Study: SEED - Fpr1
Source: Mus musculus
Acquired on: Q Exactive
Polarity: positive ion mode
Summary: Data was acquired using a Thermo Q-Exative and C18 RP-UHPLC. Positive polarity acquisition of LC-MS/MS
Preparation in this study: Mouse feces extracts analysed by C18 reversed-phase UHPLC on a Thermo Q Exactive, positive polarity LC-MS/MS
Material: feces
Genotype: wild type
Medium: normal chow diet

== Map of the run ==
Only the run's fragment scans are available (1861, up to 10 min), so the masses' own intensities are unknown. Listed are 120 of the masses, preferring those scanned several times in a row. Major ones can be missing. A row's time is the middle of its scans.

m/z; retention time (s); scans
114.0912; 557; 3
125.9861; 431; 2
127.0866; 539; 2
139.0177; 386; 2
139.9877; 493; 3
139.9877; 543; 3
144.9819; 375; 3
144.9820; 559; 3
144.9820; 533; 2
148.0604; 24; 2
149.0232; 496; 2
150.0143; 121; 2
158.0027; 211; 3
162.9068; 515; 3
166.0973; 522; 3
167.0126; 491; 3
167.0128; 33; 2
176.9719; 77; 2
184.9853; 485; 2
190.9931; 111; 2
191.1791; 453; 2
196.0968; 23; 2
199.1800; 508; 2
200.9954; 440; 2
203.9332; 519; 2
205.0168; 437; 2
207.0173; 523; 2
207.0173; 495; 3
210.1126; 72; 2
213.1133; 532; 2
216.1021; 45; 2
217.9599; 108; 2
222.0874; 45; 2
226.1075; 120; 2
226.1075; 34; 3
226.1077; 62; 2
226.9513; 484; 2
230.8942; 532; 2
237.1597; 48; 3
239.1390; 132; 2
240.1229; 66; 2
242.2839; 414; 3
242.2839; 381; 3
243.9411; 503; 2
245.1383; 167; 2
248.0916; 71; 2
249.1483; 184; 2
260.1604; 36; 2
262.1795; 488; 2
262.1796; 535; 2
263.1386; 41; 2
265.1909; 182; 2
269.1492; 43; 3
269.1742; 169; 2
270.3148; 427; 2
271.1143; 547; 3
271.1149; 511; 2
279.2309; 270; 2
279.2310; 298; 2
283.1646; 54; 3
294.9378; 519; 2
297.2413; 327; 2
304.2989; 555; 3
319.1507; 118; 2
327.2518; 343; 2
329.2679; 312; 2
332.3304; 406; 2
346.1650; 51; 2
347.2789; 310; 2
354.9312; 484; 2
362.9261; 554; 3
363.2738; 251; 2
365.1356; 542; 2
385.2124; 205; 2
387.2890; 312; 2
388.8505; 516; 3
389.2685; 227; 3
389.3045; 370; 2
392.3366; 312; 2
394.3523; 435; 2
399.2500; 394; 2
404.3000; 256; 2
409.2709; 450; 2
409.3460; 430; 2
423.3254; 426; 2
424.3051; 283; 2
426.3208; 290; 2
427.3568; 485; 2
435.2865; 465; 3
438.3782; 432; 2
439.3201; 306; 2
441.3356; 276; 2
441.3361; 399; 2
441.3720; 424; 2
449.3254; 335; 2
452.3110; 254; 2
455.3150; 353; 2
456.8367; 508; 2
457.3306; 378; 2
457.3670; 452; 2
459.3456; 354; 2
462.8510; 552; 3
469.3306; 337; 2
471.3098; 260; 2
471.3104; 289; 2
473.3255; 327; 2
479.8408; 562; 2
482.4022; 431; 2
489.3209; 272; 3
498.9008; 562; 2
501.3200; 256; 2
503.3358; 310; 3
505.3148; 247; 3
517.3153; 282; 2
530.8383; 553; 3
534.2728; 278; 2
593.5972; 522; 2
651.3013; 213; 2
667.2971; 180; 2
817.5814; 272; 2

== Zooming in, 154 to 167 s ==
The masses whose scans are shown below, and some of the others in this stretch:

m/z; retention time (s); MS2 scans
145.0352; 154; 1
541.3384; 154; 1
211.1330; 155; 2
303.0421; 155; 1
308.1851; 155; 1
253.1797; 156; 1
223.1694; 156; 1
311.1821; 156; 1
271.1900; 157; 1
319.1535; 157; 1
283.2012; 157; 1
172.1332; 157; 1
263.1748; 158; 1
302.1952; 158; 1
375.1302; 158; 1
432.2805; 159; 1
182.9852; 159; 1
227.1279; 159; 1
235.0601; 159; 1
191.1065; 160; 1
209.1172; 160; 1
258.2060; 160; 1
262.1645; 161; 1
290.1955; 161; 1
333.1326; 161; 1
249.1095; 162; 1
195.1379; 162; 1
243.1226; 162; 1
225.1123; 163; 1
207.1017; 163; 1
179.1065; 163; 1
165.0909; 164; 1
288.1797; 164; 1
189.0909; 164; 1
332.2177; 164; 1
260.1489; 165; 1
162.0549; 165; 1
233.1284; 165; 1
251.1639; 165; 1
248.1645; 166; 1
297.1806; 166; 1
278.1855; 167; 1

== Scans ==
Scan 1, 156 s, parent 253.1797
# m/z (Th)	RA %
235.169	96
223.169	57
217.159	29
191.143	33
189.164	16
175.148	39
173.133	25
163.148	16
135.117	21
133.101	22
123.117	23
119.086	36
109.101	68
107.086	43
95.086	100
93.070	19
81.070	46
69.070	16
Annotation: Level 3: related to the [M+H]+ ion of b-Caryophyllene oxide, C=C1CCC2OC2(C)CCC2C1CC2(C)C, with +O2 (+31.9898 Da). Ion C15H25O3+, neutral C15H24O3. The formula is firmer than the structure.
Peak formulas, by exact mass:
m/z 69.070 C5H9+
m/z 81.070 C6H9+
m/z 93.070 C7H9+
m/z 95.086 C7H11+
m/z 107.086 C8H11+
m/z 109.101 C8H13+
m/z 119.086 C9H11+
m/z 123.117 C9H15+
m/z 133.101 C10H13+
m/z 135.117 C10H15+
m/z 163.148 C12H19+ loss of C3H6O3
m/z 175.148 C13H19+ loss of C2H6O3
m/z 235.169 C15H23O2+ loss of H2O

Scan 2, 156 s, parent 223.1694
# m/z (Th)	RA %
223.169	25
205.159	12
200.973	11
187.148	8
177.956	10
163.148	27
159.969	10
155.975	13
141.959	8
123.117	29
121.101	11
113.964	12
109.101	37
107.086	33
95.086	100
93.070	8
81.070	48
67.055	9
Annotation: Likely formula C14H22O2 ([M+H]+, ion C14H23O2+).
Peak formulas, by exact mass:
m/z 67.055 C5H7+
m/z 81.070 C6H9+
m/z 93.070 C7H9+
m/z 95.086 C7H11+
m/z 107.086 C8H11+
m/z 109.101 C8H13+
m/z 121.101 C9H13+
m/z 123.117 C9H15+
m/z 163.148 C12H19+ loss of C2H4O2
m/z 187.148 C14H19+ loss of 2 H2O
m/z 205.159 C14H21O+ loss of H2O
m/z 223.169 C14H23O2+ precursor

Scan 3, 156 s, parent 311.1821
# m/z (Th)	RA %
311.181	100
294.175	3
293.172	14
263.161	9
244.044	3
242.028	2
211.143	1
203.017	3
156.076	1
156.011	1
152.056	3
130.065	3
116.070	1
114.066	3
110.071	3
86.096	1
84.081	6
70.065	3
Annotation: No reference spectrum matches. Ranked ion formulas (unconfirmed): C13H23N6O3+, score 0.78; C12H27N2O7+, score 0.11. Top candidate: [M+H]+ of C13H22N6O3. Under C13H23N6O3+: peaks explained: 293.172 C13H21N6O2+, 263.161 C12H19N6O+, 156.076 C6H10N3O2+, 152.056 C5H6N5O+, 130.065 C9H8N+, 116.070 C5H10NO2+, 114.066 C4H8N3O+, 110.071 C5H8N3+, 86.096 C5H12N+, 84.081 C5H10N+, 70.065 C4H8N+. Neutral losses: H2O to 293.172.

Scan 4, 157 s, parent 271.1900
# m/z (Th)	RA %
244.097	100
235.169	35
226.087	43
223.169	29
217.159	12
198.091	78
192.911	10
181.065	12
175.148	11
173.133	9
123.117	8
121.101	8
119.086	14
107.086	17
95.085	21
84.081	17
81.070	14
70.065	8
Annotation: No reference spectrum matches. No formula scored well. Neutral losses: 2 H2O to 235.169, 3 H2O to 217.159. By mass alone: 123.117 C9H15+, 121.101 C9H13+, 107.086 C8H11+, 95.085 C7H11+, 84.081 C5H10N+, 81.070 C6H9+, 70.065 C4H8N+. Often a marker: 84.081 (lysine or pipecolate immonium); isomers are possible.

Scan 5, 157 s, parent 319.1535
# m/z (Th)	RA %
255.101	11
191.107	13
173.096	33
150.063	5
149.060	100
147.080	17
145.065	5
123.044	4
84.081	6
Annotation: Tentative composition C18H23O5+.
Peak formulas, by exact mass:
m/z 123.044 C7H7O2+
m/z 145.065 C10H9O+
m/z 147.080 C10H11O+
m/z 149.060 C9H9O2+
m/z 173.096 C12H13O+
m/z 191.107 C12H15O2+
m/z 255.101 C16H15O3+

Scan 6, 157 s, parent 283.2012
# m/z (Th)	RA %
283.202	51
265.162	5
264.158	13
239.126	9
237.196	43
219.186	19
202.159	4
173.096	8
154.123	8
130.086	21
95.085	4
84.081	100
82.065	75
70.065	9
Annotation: The ion is C15H27N2O3+. Likely class: Carboxylic acids and derivatives.
Peak formulas, by exact mass:
m/z 70.065 C4H8N+
m/z 82.065 C5H8N+
m/z 84.081 C5H10N+
m/z 95.085 C7H11+
m/z 130.086 C6H12NO2+
m/z 154.123 C9H16NO+
m/z 173.096 C12H13O+
m/z 202.159 C14H20N+
m/z 219.186 C14H23N2+ loss of CH2O2 + H2O
m/z 237.196 C14H25N2O+ loss of CH2O2
m/z 283.202 C15H27N2O3+ precursor

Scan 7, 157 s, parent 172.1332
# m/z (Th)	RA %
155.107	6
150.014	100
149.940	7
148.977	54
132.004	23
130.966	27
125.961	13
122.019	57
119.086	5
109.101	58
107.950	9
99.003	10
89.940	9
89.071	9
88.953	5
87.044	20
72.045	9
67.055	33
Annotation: Likely formula C9H14O2 ([M+NH4]+, ion C9H18NO2+). Some main peaks are unassigned, so the spectrum may be mixed.

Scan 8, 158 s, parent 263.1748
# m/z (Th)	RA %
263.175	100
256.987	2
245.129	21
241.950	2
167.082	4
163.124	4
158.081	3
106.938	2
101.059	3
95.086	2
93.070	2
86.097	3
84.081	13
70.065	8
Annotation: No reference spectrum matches. No formula scored well. By mass alone: 95.086 C7H11+, 93.070 C7H9+, 86.097 C5H12N+, 84.081 C5H10N+, 70.065 C4H8N+. Often a marker: 84.081 (lysine or pipecolate immonium), 70.065 (proline immonium); isomers are possible.

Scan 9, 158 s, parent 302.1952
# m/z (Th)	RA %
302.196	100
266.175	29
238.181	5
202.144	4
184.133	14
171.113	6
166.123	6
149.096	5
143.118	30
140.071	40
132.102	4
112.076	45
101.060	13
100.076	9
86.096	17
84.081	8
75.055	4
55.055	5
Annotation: Likely formula C15H27NO5 ([M+H]+, ion C15H28NO5+). This scan alone may not settle the call.
Peak formulas, by exact mass:
m/z 55.055 C4H7+
m/z 84.081 C5H10N+
m/z 86.096 C5H12N+
m/z 100.076 C5H10NO+
m/z 101.060 C5H9O2+
m/z 112.076 C6H10NO+
m/z 132.102 C6H14NO2+
m/z 140.071 C7H10NO2+
m/z 149.096 C10H13O+
m/z 166.123 C10H16NO+
m/z 184.133 C10H18NO2+
m/z 202.144 C10H20NO3+
m/z 238.181 C14H24NO2+ loss of CH2O2 + H2O
m/z 266.175 C15H24NO3+ loss of 2 H2O
m/z 302.196 C15H28NO5+ precursor

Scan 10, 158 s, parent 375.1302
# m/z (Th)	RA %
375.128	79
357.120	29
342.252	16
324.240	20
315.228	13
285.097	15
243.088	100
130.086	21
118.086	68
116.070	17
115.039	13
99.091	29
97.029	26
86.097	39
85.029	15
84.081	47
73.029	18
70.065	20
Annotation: Likely formula C17H18N4O6 ([M+H]+, ion C17H19N4O6+). This scan alone may not settle the call.
Peak formulas, by exact mass:
m/z 70.065 C4H8N+
m/z 73.029 C3H5O2+
m/z 84.081 C5H10N+
m/z 85.029 C4H5O2+
m/z 86.097 C5H12N+
m/z 97.029 C5H5O2+
m/z 99.091 C5H11N2+
m/z 115.039 C5H7O3+
m/z 116.070 C5H10NO2+
m/z 118.086 C5H12NO2+
m/z 130.086 C6H12NO2+
m/z 243.088 C12H11N4O2+
m/z 285.097 C14H13N4O3+ loss of C3H6O3
m/z 357.120 C17H17N4O5+ loss of H2O
m/z 375.128 C17H19N4O6+ precursor
Structure candidates for C17H18N4O6 [M+H]+, most likely first:
27% Vitamin B2 aldehyde, Cc1cc2nc3c(=O)[nH]c(=O)nc-3n(CC(O)C(O)C(O)C=O)c2cc1C
10% Cc1cc2nc3c(=O)[nH]c(=O)nc-3n(CC3OC(O)C(O)C3O)c2cc1C
63% other

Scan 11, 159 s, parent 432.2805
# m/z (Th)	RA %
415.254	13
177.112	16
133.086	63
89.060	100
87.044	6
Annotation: Likely Nonaethylene glycol, OCCOCCOCCOCCOCCOCCOCCOCCOCCO (C18H38O10, [M+NH4]+). Likely class: Organooxygen compounds.
Peak formulas, by exact mass:
m/z 87.044 C4H7O2+
m/z 89.060 C4H9O2+ (*CCOCCO)
m/z 133.086 C6H13O3+ (*CCOCCOCCO)
m/z 177.112 C8H17O4+ (*CCOCCOCCOCCO)
m/z 415.254 C18H39O10+ loss of NH3
Structure candidates for C18H38O10 [M+NH4]+, most likely first:
88% Nonaethylene glycol, OCCOCCOCCOCCOCCOCCOCCOCCOCCO
12% other

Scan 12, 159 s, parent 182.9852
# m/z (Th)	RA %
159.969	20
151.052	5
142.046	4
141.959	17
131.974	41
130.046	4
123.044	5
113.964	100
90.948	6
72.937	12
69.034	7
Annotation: Likely inorganic or metal-containing ion.

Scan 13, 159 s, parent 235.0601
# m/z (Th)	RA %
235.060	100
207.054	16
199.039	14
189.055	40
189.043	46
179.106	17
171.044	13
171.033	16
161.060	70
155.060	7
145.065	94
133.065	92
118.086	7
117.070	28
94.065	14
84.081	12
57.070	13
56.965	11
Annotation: Formula only (level 4): C12H10O5, [M+H]+.
Peak formulas, by exact mass:
m/z 117.070 C9H9+
m/z 133.065 C9H9O+
m/z 145.065 C10H9O+ loss of C2H2O4
m/z 161.060 C10H9O2+ loss of C2H2O3
m/z 171.044 C11H7O2+ loss of CH2O2 + H2O
m/z 189.055 C11H9O3+ loss of CH2O2
m/z 199.039 C12H7O3+ loss of 2 H2O
m/z 235.060 C12H11O5+ precursor

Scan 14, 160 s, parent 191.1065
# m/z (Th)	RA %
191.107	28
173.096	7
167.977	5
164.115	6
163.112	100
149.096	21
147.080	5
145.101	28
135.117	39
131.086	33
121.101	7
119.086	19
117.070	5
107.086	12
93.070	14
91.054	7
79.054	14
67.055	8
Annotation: The ion is C12H15O2+.
Peak formulas, by exact mass:
m/z 67.055 C5H7+
m/z 79.054 C6H7+
m/z 91.054 C7H7+
m/z 93.070 C7H9+ loss of C5H6O2
m/z 107.086 C8H11+ loss of C4H4O2
m/z 117.070 C9H9+ loss of C3H6O2
m/z 119.086 C9H11+ loss of C3H4O2
m/z 121.101 C9H13+ loss of C3H2O2
m/z 131.086 C10H11+ loss of C2H4O2
m/z 135.117 C10H15+ loss of C2O2
m/z 145.101 C11H13+ loss of CH2O2
m/z 147.080 C10H11O+ loss of C2H4O
m/z 149.096 C10H13O+ loss of C2H2O
m/z 163.112 C11H15O+ loss of CO
m/z 173.096 C12H13O+ loss of H2O
m/z 191.107 C12H15O2+ precursor

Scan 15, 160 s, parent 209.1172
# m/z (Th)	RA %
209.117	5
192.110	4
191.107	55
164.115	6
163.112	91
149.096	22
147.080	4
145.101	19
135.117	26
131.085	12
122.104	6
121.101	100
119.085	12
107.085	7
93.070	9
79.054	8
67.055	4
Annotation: The ion is C12H17O3+.
Peak formulas, by exact mass:
m/z 67.055 C5H7+
m/z 79.054 C6H7+
m/z 93.070 C7H9+
m/z 107.085 C8H11+
m/z 119.085 C9H11+ loss of C3H6O3
m/z 121.101 C9H13+ loss of C3H4O3
m/z 131.085 C10H11+ loss of C2H6O3
m/z 135.117 C10H15+ loss of C2H2O3
m/z 145.101 C11H13+ loss of CH2O2 + H2O
m/z 147.080 C10H11O+ loss of C2H6O2
m/z 149.096 C10H13O+ loss of C2H4O2
m/z 163.112 C11H15O+ loss of CH2O2
m/z 191.107 C12H15O2+ loss of H2O
m/z 209.117 C12H17O3+ precursor

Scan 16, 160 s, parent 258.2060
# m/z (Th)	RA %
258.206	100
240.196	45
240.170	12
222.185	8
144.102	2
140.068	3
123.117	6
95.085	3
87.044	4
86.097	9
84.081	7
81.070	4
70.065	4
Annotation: Likely formula C14H27NO3 ([M+H]+, ion C14H28NO3+).
Peak formulas, by exact mass:
m/z 70.065 C4H8N+
m/z 81.070 C6H9+
m/z 84.081 C5H10N+
m/z 86.097 C5H12N+
m/z 87.044 C4H7O2+
m/z 95.085 C7H11+
m/z 123.117 C9H15+
m/z 144.102 C7H14NO2+
m/z 222.185 C14H24NO+ loss of 2 H2O
m/z 240.196 C14H26NO2+ loss of H2O
m/z 258.206 C14H28NO3+ precursor
Structure candidates for C14H27NO3 [M+H]+, most likely first:
12% CC1NC(CCCCCCCC(=O)O)CCC1O
88% other

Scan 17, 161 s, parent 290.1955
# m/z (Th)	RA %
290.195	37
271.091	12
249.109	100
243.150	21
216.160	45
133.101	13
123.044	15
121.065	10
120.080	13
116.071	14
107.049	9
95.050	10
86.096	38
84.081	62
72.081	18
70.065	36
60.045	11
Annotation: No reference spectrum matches. No formula scored well. By mass alone: 133.101 C10H13+, 116.071 C5H10NO2+, 86.096 C5H12N+, 84.081 C5H10N+, 72.081 C4H10N+, 70.065 C4H8N+, 60.045 C2H6NO+. Often a marker: 86.096 (leucine or isoleucine immonium), 84.081 (lysine or pipecolate immonium), 70.065 (proline immonium); isomers are possible.

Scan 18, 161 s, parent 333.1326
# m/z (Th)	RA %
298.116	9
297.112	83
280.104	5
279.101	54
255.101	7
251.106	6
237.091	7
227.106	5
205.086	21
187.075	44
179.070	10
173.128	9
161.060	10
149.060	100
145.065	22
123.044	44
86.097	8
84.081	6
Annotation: The ion is C18H21O6+.
Peak formulas, by exact mass:
m/z 123.044 C7H7O2+
m/z 145.065 C10H9O+
m/z 149.060 C9H9O2+
m/z 161.060 C10H9O2+
m/z 179.070 C10H11O3+
m/z 187.075 C12H11O2+
m/z 205.086 C12H13O3+
m/z 227.106 C15H15O2+
m/z 237.091 C16H13O2+
m/z 251.106 C17H15O2+
m/z 255.101 C16H15O3+ loss of C2H6O3
m/z 279.101 C18H15O3+ loss of 3 H2O
m/z 297.112 C18H17O4+ loss of 2 H2O

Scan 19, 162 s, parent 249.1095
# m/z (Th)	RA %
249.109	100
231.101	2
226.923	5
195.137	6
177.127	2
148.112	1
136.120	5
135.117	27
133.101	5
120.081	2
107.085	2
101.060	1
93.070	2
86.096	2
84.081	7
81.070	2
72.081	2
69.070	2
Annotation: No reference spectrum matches. No formula scored well. By mass alone: 135.117 C10H15+, 133.101 C10H13+, 120.081 C8H10N+, 107.085 C8H11+, 93.070 C7H9+, 86.096 C5H12N+, 84.081 C5H10N+, 81.070 C6H9+, 72.081 C4H10N+, 69.070 C5H9+. Often a marker: 84.081 (lysine or pipecolate immonium); isomers are possible.

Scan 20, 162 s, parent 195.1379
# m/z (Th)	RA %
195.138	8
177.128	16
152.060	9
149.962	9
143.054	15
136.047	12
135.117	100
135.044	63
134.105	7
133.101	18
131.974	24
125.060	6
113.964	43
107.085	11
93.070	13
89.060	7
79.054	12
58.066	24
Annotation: Likely formula C12H18O2 ([M+H]+, ion C12H19O2+).

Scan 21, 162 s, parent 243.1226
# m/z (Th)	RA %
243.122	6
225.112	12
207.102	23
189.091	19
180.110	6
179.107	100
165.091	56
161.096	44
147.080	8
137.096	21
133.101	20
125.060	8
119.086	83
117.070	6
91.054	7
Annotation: The ion is C12H19O5+.
Peak formulas, by exact mass:
m/z 91.054 C7H7+
m/z 117.070 C9H9+
m/z 119.086 C9H11+
m/z 125.060 C7H9O2+
m/z 133.101 C10H13+
m/z 137.096 C9H13O+
m/z 147.080 C10H11O+
m/z 161.096 C11H13O+
m/z 165.091 C10H13O2+ loss of C2H6O3
m/z 179.107 C11H15O2+ loss of CH2O2 + H2O
m/z 189.091 C12H13O2+ loss of 3 H2O
m/z 207.102 C12H15O3+ loss of 2 H2O
m/z 225.112 C12H17O4+ loss of H2O
m/z 243.122 C12H19O5+ precursor

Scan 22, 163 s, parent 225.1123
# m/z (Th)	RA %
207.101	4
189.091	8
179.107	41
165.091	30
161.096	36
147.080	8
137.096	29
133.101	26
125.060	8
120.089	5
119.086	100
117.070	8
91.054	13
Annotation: The ion is C12H17O4+.
Peak formulas, by exact mass:
m/z 91.054 C7H7+
m/z 117.070 C9H9+
m/z 119.086 C9H11+
m/z 125.060 C7H9O2+
m/z 133.101 C10H13+ loss of C2H4O4
m/z 137.096 C9H13O+ loss of C3H4O3
m/z 147.080 C10H11O+ loss of C2H6O3
m/z 161.096 C11H13O+ loss of CH2O2 + H2O
m/z 165.091 C10H13O2+ loss of C2H4O2
m/z 179.107 C11H15O2+ loss of CH2O2
m/z 189.091 C12H13O2+ loss of 2 H2O
m/z 207.101 C12H15O3+ loss of H2O

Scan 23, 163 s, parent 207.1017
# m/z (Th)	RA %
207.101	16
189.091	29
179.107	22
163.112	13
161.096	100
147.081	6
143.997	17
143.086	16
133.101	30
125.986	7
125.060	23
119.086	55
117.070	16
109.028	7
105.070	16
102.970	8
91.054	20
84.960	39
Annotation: The ion is C12H15O3+.
Peak formulas, by exact mass:
m/z 91.054 C7H7+
m/z 105.070 C8H9+
m/z 109.028 C6H5O2+ loss of C6H10O
m/z 117.070 C9H9+ loss of C3H6O3
m/z 119.086 C9H11+ loss of C3H4O3
m/z 125.060 C7H9O2+ loss of C5H6O
m/z 133.101 C10H13+ loss of C2H2O3
m/z 143.086 C11H11+ loss of CH2O2 + H2O
m/z 147.081 C10H11O+ loss of C2H4O2
m/z 161.096 C11H13O+ loss of CH2O2
m/z 163.112 C11H15O+ loss of CO2
m/z 179.107 C11H15O2+ loss of CO
m/z 189.091 C12H13O2+ loss of H2O
m/z 207.101 C12H15O3+ precursor
Structure candidates for C12H14O3 [M+H]+, most likely first:
8% 4-methyl-2-oxatricyclo[6.3.1.04,12]dodec-7-ene-3,9-dione, CC12CCC=C3C(=O)CCC(OC1=O)C32
8% 3a,4,5,6,9,10-hexahydro-1H-benzo[d][1]benzofuran-2,8-dione, O=C1C=C2CCCC3OC(=O)CC23CC1
6% CC12CCC(=O)C1C1(C=CC(=O)O1)CC2
78% other

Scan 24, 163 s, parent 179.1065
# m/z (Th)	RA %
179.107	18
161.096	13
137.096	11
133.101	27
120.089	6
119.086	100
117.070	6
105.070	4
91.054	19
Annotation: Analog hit: 3-hydroxy-4,6-nonadienoic acid | CCC=CC=CC(O)CC(=O)O | [M+H-H2O]+ | delta +26.0157 | +C2H2. That gives C11H15O2+. Reads as C2H2 more (two carbons and a double bond). The link is tentative.
Peak formulas, by exact mass:
m/z 91.054 C7H7+ loss of C4H8O2
m/z 105.070 C8H9+ loss of C3H6O2
m/z 117.070 C9H9+ loss of C2H6O2
m/z 119.086 C9H11+ loss of C2H4O2
m/z 133.101 C10H13+ loss of CH2O2
m/z 137.096 C9H13O+ loss of C2H2O
m/z 161.096 C11H13O+ loss of H2O
m/z 179.107 C11H15O2+ precursor

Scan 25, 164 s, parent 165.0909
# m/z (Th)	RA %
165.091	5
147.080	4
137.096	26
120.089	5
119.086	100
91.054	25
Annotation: The ion is C10H13O2+.
Peak formulas, by exact mass:
m/z 91.054 C7H7+ loss of C3H6O2
m/z 119.086 C9H11+ loss of CH2O2
m/z 137.096 C9H13O+ loss of CO
m/z 147.080 C10H11O+ loss of H2O
m/z 165.091 C10H13O2+ precursor

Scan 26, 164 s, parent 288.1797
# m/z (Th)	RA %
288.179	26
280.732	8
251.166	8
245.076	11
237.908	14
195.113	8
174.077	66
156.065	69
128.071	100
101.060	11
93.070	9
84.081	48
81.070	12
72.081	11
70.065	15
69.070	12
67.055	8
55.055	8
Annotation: Likely formula C14H25NO5 ([M+H]+, ion C14H26NO5+).
Peak formulas, by exact mass:
m/z 55.055 C4H7+
m/z 67.055 C5H7+
m/z 69.070 C5H9+
m/z 70.065 C4H8N+
m/z 72.081 C4H10N+
m/z 81.070 C6H9+
m/z 84.081 C5H10N+
m/z 93.070 C7H9+
m/z 101.060 C5H9O2+
m/z 128.071 C6H10NO2+
m/z 156.065 C7H10NO3+
m/z 174.077 C7H12NO4+
m/z 288.179 C14H26NO5+ precursor
Structure candidates for C14H25NO5 [M+H]+, most likely first:
12% CC(C)(C)OC(=O)N1CCCC(C(=O)OCCCO)C1 (in silico)
4% O=C(OCCCCCCCO)C1CCCN(C(=O)O)C1 (in silico)
84% other

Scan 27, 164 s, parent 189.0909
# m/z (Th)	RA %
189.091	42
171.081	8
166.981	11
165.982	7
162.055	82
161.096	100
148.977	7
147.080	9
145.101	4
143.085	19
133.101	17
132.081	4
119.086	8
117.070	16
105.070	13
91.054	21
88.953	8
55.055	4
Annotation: The ion is C12H13O2+.
Peak formulas, by exact mass:
m/z 55.055 C4H7+
m/z 91.054 C7H7+ loss of C5H6O2
m/z 105.070 C8H9+ loss of C4H4O2
m/z 117.070 C9H9+ loss of C3H4O2
m/z 119.086 C9H11+ loss of C3H2O2
m/z 133.101 C10H13+ loss of C2O2
m/z 143.085 C11H11+ loss of CH2O2
m/z 145.101 C11H13+ loss of CO2
m/z 147.080 C10H11O+ loss of C2H2O
m/z 161.096 C11H13O+ loss of CO
m/z 171.081 C12H11O+ loss of H2O
m/z 189.091 C12H13O2+ precursor
Structure candidates for C12H14O3 [M+H-H2O]+, most likely first:
7% 7-(5-oxocyclopenten-1-yl)hept-5-ynoic acid, O=C(O)CCCC#CCC1=CCCC1=O
3% 9-butylidene-8,10-dioxatricyclo[4.3.1.01,6]dec-4-en-7-one, CCCC=C1OC(=O)C23C=CCCC12O3
90% other

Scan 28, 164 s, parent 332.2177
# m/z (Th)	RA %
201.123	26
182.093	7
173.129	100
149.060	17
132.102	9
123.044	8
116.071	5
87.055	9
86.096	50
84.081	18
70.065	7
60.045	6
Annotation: Likely formula C15H29N3O5 ([M+H]+, ion C15H30N3O5+).
Peak formulas, by exact mass:
m/z 60.045 C2H6NO+
m/z 70.065 C4H8N+
m/z 84.081 C5H10N+
m/z 86.096 C5H12N+
m/z 87.055 C3H7N2O+
m/z 116.071 C5H10NO2+
m/z 123.044 C7H7O2+
m/z 132.102 C6H14NO2+
m/z 149.060 C9H9O2+
m/z 173.129 C8H17N2O2+
m/z 182.093 C8H12N3O2+
m/z 201.123 C9H17N2O3+
Structure candidates for C15H29N3O5 [M+H]+, most likely first:
6% Ser-Ile-Ile, CCC(C)C(NC(=O)C(NC(=O)C(N)CO)C(C)CC)C(=O)O
5% Ser-Leu-Leu, CC(C)CC(NC(=O)C(CC(C)C)NC(=O)C(N)CO)C(=O)O
4% Ser-Leu-Ile, CCC(C)C(NC(=O)C(CC(C)C)NC(=O)C(N)CO)C(=O)O
85% other

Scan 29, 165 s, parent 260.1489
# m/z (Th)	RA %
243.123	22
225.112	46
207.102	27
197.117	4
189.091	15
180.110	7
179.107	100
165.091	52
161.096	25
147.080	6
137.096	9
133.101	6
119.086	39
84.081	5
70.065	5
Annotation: The ion is C12H22NO5+.
Peak formulas, by exact mass:
m/z 119.086 C9H11+
m/z 133.101 C10H13+
m/z 137.096 C9H13O+
m/z 147.080 C10H11O+
m/z 161.096 C11H13O+
m/z 165.091 C10H13O2+
m/z 179.107 C11H15O2+
m/z 189.091 C12H13O2+
m/z 197.117 C11H17O3+ loss of CH5NO2
m/z 207.102 C12H15O3+ loss of 2 H2O + NH3
m/z 225.112 C12H17O4+ loss of H2O + NH3
m/z 243.123 C12H19O5+ loss of NH3

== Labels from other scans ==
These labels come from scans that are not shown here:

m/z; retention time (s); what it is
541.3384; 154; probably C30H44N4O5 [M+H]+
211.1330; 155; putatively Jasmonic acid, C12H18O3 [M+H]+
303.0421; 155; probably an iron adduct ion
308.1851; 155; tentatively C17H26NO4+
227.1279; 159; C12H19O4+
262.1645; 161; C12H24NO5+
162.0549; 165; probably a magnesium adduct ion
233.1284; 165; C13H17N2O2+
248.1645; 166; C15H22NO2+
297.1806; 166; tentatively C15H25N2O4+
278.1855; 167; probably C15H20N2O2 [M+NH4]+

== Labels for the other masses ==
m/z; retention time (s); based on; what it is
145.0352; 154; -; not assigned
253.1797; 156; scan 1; probably C15H24O3 [M+H]+
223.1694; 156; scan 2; probably C14H22O2 [M+H]+
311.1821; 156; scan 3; not assigned
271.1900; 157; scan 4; not assigned
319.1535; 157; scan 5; tentatively C18H23O5+
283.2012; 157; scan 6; C15H27N2O3+
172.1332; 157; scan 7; probably C9H14O2 [M+NH4]+ (the spectrum may be mixed)
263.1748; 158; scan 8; not assigned
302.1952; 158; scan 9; probably C15H27NO5 [M+H]+
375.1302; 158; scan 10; probably C17H18N4O6 [M+H]+
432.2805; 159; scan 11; likely Nonaethylene glycol, C18H38O10 [M+NH4]+, usually a lab contaminant
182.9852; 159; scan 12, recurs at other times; probably an inorganic or metal-containing ion (perhaps background, or a peak's tail)
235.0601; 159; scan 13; probably C12H10O5 [M+H]+
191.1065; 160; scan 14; C12H15O2+
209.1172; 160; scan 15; C12H17O3+
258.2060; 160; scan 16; probably C14H27NO3 [M+H]+
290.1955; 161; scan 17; not assigned
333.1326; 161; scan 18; C18H21O6+
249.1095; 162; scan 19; not assigned
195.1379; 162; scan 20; probably C12H18O2 [M+H]+
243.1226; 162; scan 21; C12H19O5+
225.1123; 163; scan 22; C12H17O4+
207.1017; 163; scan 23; C12H15O3+
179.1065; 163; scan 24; C11H15O2+
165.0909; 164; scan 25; C10H13O2+
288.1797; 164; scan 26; probably C14H25NO5 [M+H]+
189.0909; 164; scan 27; C12H13O2+
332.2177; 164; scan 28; probably C15H29N3O5 [M+H]+
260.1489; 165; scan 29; C12H22NO5+
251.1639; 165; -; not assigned